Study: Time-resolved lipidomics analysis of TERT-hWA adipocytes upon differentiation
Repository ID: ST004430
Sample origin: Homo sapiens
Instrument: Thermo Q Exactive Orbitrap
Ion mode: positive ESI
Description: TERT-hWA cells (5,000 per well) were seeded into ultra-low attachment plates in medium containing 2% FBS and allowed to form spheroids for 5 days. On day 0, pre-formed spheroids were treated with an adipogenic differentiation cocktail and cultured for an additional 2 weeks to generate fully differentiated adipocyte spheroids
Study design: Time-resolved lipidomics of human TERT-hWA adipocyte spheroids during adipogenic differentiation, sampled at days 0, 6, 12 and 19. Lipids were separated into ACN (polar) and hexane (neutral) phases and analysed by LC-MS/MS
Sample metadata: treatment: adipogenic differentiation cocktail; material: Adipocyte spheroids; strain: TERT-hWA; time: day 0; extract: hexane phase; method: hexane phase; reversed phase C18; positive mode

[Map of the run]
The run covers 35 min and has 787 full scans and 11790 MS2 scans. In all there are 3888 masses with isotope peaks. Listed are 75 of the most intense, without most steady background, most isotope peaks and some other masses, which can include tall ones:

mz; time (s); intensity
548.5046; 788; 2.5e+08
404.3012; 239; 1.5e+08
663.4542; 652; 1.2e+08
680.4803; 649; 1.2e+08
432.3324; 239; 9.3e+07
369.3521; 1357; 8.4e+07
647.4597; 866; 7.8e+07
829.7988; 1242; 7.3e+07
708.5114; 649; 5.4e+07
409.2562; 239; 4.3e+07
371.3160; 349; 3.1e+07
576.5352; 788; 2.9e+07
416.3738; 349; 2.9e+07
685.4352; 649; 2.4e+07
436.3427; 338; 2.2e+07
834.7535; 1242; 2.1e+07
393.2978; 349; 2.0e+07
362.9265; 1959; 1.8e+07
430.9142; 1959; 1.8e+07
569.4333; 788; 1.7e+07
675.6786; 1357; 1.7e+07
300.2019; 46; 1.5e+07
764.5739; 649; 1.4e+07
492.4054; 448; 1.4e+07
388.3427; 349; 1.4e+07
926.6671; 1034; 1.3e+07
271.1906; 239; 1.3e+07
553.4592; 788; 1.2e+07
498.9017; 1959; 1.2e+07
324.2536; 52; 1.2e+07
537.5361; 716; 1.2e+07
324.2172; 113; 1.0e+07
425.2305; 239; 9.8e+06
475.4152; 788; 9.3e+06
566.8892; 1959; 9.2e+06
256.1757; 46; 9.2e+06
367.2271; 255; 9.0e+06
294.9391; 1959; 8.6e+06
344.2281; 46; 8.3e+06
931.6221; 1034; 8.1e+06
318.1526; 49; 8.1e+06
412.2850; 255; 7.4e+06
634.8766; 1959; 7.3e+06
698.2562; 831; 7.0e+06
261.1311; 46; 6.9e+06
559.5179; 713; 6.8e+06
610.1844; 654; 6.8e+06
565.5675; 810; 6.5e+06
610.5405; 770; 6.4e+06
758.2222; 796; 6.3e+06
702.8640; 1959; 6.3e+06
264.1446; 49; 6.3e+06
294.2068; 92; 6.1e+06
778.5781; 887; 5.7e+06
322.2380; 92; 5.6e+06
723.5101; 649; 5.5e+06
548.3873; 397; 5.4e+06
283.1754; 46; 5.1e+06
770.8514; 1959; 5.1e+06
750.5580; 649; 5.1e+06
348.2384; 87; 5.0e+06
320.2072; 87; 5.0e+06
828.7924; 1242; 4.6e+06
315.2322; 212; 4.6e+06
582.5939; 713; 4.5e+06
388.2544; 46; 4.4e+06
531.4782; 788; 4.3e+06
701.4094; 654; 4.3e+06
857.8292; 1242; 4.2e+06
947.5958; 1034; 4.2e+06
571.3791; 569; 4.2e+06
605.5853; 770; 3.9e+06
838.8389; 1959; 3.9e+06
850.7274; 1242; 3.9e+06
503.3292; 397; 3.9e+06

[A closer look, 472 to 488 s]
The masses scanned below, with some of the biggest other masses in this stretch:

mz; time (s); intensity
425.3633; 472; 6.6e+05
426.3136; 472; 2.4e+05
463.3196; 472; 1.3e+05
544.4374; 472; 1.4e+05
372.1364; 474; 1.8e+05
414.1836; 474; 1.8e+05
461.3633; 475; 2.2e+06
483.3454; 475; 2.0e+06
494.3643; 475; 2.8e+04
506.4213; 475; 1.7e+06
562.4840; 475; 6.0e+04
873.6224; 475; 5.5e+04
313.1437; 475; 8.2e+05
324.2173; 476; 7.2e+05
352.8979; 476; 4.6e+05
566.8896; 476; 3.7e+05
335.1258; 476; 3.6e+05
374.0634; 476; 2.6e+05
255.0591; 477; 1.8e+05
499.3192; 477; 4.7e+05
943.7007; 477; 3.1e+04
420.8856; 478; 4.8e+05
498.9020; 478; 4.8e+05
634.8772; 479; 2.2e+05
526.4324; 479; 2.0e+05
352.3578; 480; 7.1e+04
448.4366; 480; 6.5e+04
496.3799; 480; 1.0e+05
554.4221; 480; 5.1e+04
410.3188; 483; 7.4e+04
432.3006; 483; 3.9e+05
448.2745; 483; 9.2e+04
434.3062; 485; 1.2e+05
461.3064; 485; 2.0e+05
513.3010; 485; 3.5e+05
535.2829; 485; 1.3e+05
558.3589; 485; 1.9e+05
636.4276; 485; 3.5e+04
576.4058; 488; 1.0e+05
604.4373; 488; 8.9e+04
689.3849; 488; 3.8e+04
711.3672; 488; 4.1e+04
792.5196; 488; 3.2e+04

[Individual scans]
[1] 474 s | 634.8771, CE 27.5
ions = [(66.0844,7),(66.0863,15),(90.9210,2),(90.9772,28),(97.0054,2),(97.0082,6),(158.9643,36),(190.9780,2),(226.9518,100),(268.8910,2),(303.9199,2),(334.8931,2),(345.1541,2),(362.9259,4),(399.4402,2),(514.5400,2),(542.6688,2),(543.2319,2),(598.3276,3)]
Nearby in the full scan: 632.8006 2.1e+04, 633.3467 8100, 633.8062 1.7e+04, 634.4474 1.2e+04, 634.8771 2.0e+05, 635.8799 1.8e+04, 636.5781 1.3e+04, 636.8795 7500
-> Reads as salt cluster ion. Estimated probability 0.80.

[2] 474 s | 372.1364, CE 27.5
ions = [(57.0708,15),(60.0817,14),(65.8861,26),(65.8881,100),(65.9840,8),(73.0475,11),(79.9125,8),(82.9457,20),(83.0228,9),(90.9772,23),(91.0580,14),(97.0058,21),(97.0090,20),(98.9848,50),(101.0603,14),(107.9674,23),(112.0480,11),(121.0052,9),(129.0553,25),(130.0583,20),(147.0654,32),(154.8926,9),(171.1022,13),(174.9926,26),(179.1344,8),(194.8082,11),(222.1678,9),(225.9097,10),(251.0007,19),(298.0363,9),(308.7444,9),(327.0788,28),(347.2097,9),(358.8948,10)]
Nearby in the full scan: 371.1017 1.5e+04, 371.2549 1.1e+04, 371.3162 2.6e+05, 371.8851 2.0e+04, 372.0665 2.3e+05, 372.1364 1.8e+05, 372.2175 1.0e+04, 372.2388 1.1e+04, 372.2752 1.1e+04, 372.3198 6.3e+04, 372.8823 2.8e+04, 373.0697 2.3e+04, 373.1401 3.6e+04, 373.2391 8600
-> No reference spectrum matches. No formula scored well. By mass alone: 171.1022 C9H15O3+, 147.0654 C6H11O4+, 129.0553 C6H9O3+, 101.0603 C5H9O2+. The spectrum may be mixed.

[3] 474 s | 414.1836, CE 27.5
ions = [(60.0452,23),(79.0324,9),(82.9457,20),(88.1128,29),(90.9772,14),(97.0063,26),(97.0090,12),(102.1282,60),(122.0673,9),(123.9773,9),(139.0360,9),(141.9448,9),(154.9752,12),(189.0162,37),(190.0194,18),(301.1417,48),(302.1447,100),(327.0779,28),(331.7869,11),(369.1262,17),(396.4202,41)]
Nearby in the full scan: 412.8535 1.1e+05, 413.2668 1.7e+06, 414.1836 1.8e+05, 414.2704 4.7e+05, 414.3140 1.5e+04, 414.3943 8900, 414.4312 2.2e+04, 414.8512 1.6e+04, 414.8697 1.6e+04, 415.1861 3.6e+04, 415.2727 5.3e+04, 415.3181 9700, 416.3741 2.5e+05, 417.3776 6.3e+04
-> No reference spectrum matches. No formula scored well. By mass alone: 102.1282 C6H16N+. The spectrum may be mixed.

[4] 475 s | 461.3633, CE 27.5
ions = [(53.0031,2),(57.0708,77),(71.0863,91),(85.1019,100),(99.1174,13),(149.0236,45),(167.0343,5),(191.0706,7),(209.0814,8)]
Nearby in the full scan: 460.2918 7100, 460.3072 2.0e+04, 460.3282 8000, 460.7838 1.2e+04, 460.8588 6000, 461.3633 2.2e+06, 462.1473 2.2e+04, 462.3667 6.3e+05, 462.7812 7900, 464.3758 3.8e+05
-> [M+H]+ of C29H48O4; a weak lead is CC(C)CCCCCCCCOC(=O)c1ccccc1C(=O)OCCCCCCCC(C)C or something close to it. Estimated probability 0.51. Likely class: Benzene and substituted derivatives.
Possible structures for C29H48O4 [M+H]+ (probability):
  CC(C)CCCCCCCCOC(=O)c1ccccc1C(=O)OCCCCCCCC(C)C: 16%
  1-O-decyl 2-O-undecyl benzene-1,2-dicarboxylate, CCCCCCCCCCCOC(=O)c1ccccc1C(=O)OCCCCCCCCCC: 8%
  CC(C)CCCCCCCCCCOC(=O)c1ccccc1C(=O)OCCCCCC(C)C: 5%
  1-O-decyl 2-O-(9-methyldecyl) benzene-1,2-dicarboxylate, CCCCCCCCCCOC(=O)c1ccccc1C(=O)OCCCCCCCCC(C)C: 4%
  2-O-(8-methylnonyl) 1-O-undecyl benzene-1,2-dicarboxylate, CCCCCCCCCCCOC(=O)c1ccccc1C(=O)OCCCCCCCC(C)C: 3%
  something else: 64%
Assigned peaks:
  m/z 57.0708 C4H9+
  m/z 71.0863 C5H11+
  m/z 85.1019 C6H13+
  m/z 99.1174 C7H15+
  m/z 149.0236 C8H5O3+
  m/z 167.0343 C8H7O4+
  m/z 191.0706 C11H11O3+
  m/z 209.0814 C11H13O4+

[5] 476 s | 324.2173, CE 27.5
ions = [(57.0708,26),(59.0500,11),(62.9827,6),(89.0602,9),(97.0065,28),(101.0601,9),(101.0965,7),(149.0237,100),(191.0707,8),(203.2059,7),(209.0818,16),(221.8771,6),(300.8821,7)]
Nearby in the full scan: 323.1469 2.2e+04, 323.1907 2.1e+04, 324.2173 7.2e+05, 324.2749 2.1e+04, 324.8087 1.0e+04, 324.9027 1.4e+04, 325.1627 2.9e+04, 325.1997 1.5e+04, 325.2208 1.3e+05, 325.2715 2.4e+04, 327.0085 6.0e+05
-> Likely formula C18H26O4 ([M+NH4]+, ion C18H30NO4+). Estimated probability 0.74. Likely class: Benzene and substituted derivatives.
Possible structures for C18H26O4 [M+NH4]+ (probability):
  2-O-heptyl 1-O-propyl benzene-1,2-dicarboxylate, CCCCCCCOC(=O)c1ccccc1C(=O)OCCC: 16%
  CCCOC(=O)c1ccccc1C(=O)OC(C(C)C)C(C)C: 6%
  4-O-heptyl 1-O-propyl benzene-1,4-dicarboxylate, CCCCCCCOC(=O)c1ccc(C(=O)OCCC)cc1: 5%
  3-O-heptyl 1-O-propyl benzene-1,3-dicarboxylate, CCCCCCCOC(=O)c1cccc(C(=O)OCCC)c1: 3%
  something else: 70%
Assigned peaks:
  m/z 57.0708 C4H9+
  m/z 59.0500 C3H7O+
  m/z 101.0601 C5H9O2+
  m/z 101.0965 C6H13O+
  m/z 149.0237 C8H5O3+
  m/z 209.0818 C11H13O4+

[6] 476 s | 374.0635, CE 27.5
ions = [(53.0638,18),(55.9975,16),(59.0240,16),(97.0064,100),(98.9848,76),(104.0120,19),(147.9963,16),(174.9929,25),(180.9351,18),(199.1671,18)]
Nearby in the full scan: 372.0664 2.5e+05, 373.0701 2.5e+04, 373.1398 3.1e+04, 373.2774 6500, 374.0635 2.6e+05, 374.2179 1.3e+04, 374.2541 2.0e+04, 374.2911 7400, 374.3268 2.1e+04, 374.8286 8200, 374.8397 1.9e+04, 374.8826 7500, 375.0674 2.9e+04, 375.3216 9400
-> Reads as inorganic or metal-containing ion. A better scan would help confirm this. Estimated probability 0.78.

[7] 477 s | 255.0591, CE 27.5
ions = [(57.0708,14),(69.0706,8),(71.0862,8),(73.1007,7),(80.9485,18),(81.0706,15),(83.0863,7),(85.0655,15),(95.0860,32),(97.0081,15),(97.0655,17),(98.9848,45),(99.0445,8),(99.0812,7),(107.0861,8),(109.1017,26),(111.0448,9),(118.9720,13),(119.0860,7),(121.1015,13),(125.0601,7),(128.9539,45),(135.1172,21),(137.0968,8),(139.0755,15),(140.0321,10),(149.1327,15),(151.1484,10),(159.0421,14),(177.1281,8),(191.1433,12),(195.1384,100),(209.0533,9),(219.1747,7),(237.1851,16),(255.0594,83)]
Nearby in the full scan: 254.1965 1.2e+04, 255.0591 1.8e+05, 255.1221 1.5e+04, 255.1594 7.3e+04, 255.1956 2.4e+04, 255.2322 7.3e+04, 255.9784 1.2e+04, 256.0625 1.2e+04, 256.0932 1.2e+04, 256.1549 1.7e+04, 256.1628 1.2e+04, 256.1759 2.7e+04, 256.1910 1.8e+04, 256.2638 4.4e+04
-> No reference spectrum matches. No formula scored well. By mass alone: 99.0445 C5H7O2+. The spectrum may be mixed.

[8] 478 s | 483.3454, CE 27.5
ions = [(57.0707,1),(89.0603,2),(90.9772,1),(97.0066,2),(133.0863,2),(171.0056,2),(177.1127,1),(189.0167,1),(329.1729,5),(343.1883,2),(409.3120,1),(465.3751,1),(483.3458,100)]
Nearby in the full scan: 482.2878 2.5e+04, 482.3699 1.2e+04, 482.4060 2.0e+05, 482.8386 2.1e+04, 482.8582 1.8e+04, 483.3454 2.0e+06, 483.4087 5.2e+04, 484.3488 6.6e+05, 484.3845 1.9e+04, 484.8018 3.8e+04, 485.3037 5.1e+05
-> Comes out with scan 4, and the two masses fit one molecule, C29H48O4, as [M+H]+ there and [M+Na]+ here. From this scan alone: [M+Na]+ of C29H48O4; a weak lead is 1-O-decyl 2-O-(9-methyldecyl) benzene-1,2-dicarboxylate, CCCCCCCCCCOC(=O)c1ccccc1C(=O)OCCCCCCCCC(C)C or something close to it. Estimated probability 0.52. Likely class: Benzene and substituted derivatives.
Assigned peaks:
  m/z 57.0707 C4H9+
  m/z 189.0167 C8H6NaO4+
  m/z 329.1729 C18H26NaO4+
  m/z 343.1883 C19H28NaO4+
  m/z 409.3120 C28H41O2+
  m/z 483.3458 precursor

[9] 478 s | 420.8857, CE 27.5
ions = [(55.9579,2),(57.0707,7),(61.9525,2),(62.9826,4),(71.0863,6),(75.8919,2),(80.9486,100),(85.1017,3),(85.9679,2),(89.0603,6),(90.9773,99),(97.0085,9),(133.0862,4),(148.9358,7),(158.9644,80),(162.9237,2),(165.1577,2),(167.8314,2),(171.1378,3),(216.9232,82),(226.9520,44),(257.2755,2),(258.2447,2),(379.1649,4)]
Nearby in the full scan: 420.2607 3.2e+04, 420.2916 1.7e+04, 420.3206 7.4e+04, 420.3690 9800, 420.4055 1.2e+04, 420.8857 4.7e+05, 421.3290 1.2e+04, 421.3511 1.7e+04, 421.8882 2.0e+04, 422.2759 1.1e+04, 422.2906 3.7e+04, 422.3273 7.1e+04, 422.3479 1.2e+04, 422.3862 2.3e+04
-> Reads as inorganic or metal-containing ion. Estimated probability 0.80.

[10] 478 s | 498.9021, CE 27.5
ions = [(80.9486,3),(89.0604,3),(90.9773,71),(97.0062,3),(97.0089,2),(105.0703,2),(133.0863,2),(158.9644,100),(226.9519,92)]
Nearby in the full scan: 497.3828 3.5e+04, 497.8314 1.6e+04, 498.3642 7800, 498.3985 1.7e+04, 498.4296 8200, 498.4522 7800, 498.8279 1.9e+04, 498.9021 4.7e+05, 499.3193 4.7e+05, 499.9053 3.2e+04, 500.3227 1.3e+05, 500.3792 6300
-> Reads as salt cluster ion. Estimated probability 0.96. The spectrum may be mixed.

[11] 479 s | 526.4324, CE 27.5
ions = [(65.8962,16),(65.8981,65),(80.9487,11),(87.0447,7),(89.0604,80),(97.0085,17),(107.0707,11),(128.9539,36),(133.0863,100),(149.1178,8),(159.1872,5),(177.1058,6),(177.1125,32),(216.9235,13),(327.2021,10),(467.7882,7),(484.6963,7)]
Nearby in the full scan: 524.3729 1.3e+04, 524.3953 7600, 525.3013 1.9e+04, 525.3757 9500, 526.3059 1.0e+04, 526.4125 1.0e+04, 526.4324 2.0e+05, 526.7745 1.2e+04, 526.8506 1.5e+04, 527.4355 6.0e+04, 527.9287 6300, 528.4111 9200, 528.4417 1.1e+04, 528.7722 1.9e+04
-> Best ion formula, uncertain: C27H60NO8+. This spectrum alone may not be enough to confirm it. Estimated probability 0.69.
Possible structures for C27H56O8 [M+NH4]+ (probability):
  CCCCCCCCCCCCCOCCOCCOCCOCCOCCOCCOCCO: 28%
  CC(C)CCCCCCCCCCOCCOCCOCCOCCOCCOCCOCCO: 3%
  something else: 69%
Assigned peaks:
  m/z 87.0447 C4H7O2+
  m/z 107.0707 C4H11O3+
  m/z 149.1178 C7H17O3+
  m/z 327.2021 C14H31O8+

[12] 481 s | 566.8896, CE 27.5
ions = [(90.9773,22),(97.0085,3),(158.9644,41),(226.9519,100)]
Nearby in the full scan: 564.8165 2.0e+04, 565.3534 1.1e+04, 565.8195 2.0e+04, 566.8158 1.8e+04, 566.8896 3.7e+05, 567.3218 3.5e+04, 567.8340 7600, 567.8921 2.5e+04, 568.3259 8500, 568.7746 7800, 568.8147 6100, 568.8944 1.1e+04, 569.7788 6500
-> Reads as salt cluster ion. Estimated probability 0.80.

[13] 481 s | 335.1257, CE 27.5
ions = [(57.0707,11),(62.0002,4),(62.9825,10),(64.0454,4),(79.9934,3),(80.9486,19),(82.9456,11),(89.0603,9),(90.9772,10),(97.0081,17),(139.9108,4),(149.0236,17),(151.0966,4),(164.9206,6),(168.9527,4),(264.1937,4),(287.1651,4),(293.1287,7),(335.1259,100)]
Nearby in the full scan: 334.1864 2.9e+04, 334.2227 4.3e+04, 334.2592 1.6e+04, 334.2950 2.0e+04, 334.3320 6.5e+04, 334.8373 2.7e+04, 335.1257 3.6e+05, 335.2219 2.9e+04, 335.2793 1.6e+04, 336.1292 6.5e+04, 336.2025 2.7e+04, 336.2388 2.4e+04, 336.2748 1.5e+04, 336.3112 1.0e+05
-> The ion is C19H20NaO4+. Another ion of the same compound would help confirm this.

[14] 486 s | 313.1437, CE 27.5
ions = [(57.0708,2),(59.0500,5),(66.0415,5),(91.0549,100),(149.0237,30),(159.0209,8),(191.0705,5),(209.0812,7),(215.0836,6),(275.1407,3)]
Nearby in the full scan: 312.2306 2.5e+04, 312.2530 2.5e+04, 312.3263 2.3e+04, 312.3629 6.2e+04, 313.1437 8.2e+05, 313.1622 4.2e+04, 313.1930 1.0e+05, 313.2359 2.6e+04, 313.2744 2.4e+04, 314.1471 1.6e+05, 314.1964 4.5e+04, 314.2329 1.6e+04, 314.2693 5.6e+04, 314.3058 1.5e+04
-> Likely Benzyl butyl phthalate, CCCCOC(=O)c1ccccc1C(=O)OCc1ccccc1 or a close isomer (C19H20O4, [M+H]+). Estimated probability 0.83. Likely class: Benzene and substituted derivatives.
Assigned peaks:
  m/z 59.0500 C3H7O+
  m/z 91.0549 C7H7+
  m/z 149.0237 C8H5O3+
  m/z 191.0705 C11H11O3+
  m/z 209.0812 C11H13O4+

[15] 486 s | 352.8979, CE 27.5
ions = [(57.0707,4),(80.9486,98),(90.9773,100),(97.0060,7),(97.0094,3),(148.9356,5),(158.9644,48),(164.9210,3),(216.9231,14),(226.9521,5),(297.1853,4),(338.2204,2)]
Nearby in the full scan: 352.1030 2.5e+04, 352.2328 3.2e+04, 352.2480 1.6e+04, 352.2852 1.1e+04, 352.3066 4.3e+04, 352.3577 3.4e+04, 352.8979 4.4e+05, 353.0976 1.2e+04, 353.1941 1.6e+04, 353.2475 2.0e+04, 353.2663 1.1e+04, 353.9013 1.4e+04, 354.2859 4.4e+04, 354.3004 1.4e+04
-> Reads as inorganic or metal-containing ion. Estimated probability 0.80.

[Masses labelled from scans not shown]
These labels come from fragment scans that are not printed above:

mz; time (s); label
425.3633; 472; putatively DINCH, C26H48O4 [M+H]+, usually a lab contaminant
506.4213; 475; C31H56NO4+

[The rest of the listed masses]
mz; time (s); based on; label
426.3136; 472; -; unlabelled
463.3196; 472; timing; probably [M+K]+ of the molecule that gives 425.3633 (putatively DINCH), usually a lab contaminant
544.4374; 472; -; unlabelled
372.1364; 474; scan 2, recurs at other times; unlabelled (perhaps background, or a peak's tail)
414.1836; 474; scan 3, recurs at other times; unlabelled (perhaps background, or a peak's tail)
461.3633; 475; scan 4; tentatively CC(C)CCCCCCCCOC(=O)c1ccccc1C(=O)OCCCCCCCC(C)C or an isomer, C29H48O4 [M+H]+, usually a lab contaminant
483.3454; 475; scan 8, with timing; tentatively 1-O-decyl 2-O-(9-methyldecyl) benzene-1,2-dicarboxylate or an isomer, C29H48O4 [M+Na]+, usually a lab contaminant, though it may just be [M+Na]+ of the molecule that gives 461.3633 (C29H48O4), usually a lab contaminant
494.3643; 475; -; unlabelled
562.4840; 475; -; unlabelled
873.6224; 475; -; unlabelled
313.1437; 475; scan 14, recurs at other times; likely Benzyl butyl phthalate or an isomer, C19H20O4 [M+H]+, usually a lab contaminant (perhaps background, or a peak's tail)
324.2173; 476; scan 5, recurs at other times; probably C18H26O4 [M+NH4]+ (perhaps background, or a peak's tail)
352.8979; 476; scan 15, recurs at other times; probably an inorganic or metal-containing ion (perhaps background, or a peak's tail)
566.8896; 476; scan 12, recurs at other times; probably a salt cluster ion (perhaps background, or a peak's tail)
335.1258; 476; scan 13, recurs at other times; probably C19H20NaO4+ (perhaps background, or a peak's tail)
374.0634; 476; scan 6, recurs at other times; probably an inorganic or metal-containing ion (perhaps background, or a peak's tail)
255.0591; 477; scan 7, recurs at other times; unlabelled (perhaps background, or a peak's tail)
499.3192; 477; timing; probably [M+K]+ of the molecule that gives 461.3633 (C29H48O4), usually a lab contaminant
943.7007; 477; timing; probably [2M+Na]+ of the molecule that gives 461.3633 (C29H48O4), usually a lab contaminant
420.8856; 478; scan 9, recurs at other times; probably an inorganic or metal-containing ion (perhaps background, or a peak's tail)
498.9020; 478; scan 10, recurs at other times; probably a salt cluster ion (perhaps background, or a peak's tail)
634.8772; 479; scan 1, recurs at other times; probably a salt cluster ion (perhaps background, or a peak's tail)
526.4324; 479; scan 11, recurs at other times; tentatively C27H60NO8+ (perhaps background, or a peak's tail)
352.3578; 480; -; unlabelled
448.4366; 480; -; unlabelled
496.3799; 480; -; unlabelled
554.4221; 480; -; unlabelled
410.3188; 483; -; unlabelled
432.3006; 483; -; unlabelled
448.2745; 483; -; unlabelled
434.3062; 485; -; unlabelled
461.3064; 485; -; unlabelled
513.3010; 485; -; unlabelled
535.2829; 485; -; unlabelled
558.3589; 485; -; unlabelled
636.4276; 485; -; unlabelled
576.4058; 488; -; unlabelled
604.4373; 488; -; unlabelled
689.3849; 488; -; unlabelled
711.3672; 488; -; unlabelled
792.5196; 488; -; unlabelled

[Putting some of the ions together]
- At 472 s, 2 masses probably come from one molecule, putatively DINCH (C26H48O4), usually a lab contaminant: 425.3633 [M+H]+ and 463.3196 [M+K]+.
- At 475 s, 3 masses probably come from one molecule, tentatively CC(C)CCCCCCCCOC(=O)c1ccccc1C(=O)OCCCCCCCC(C)C or an isomer (C29H48O4), usually a lab contaminant: 461.3633 [M+H]+, 499.3192 [M+K]+ and 943.7007 [2M+Na]+.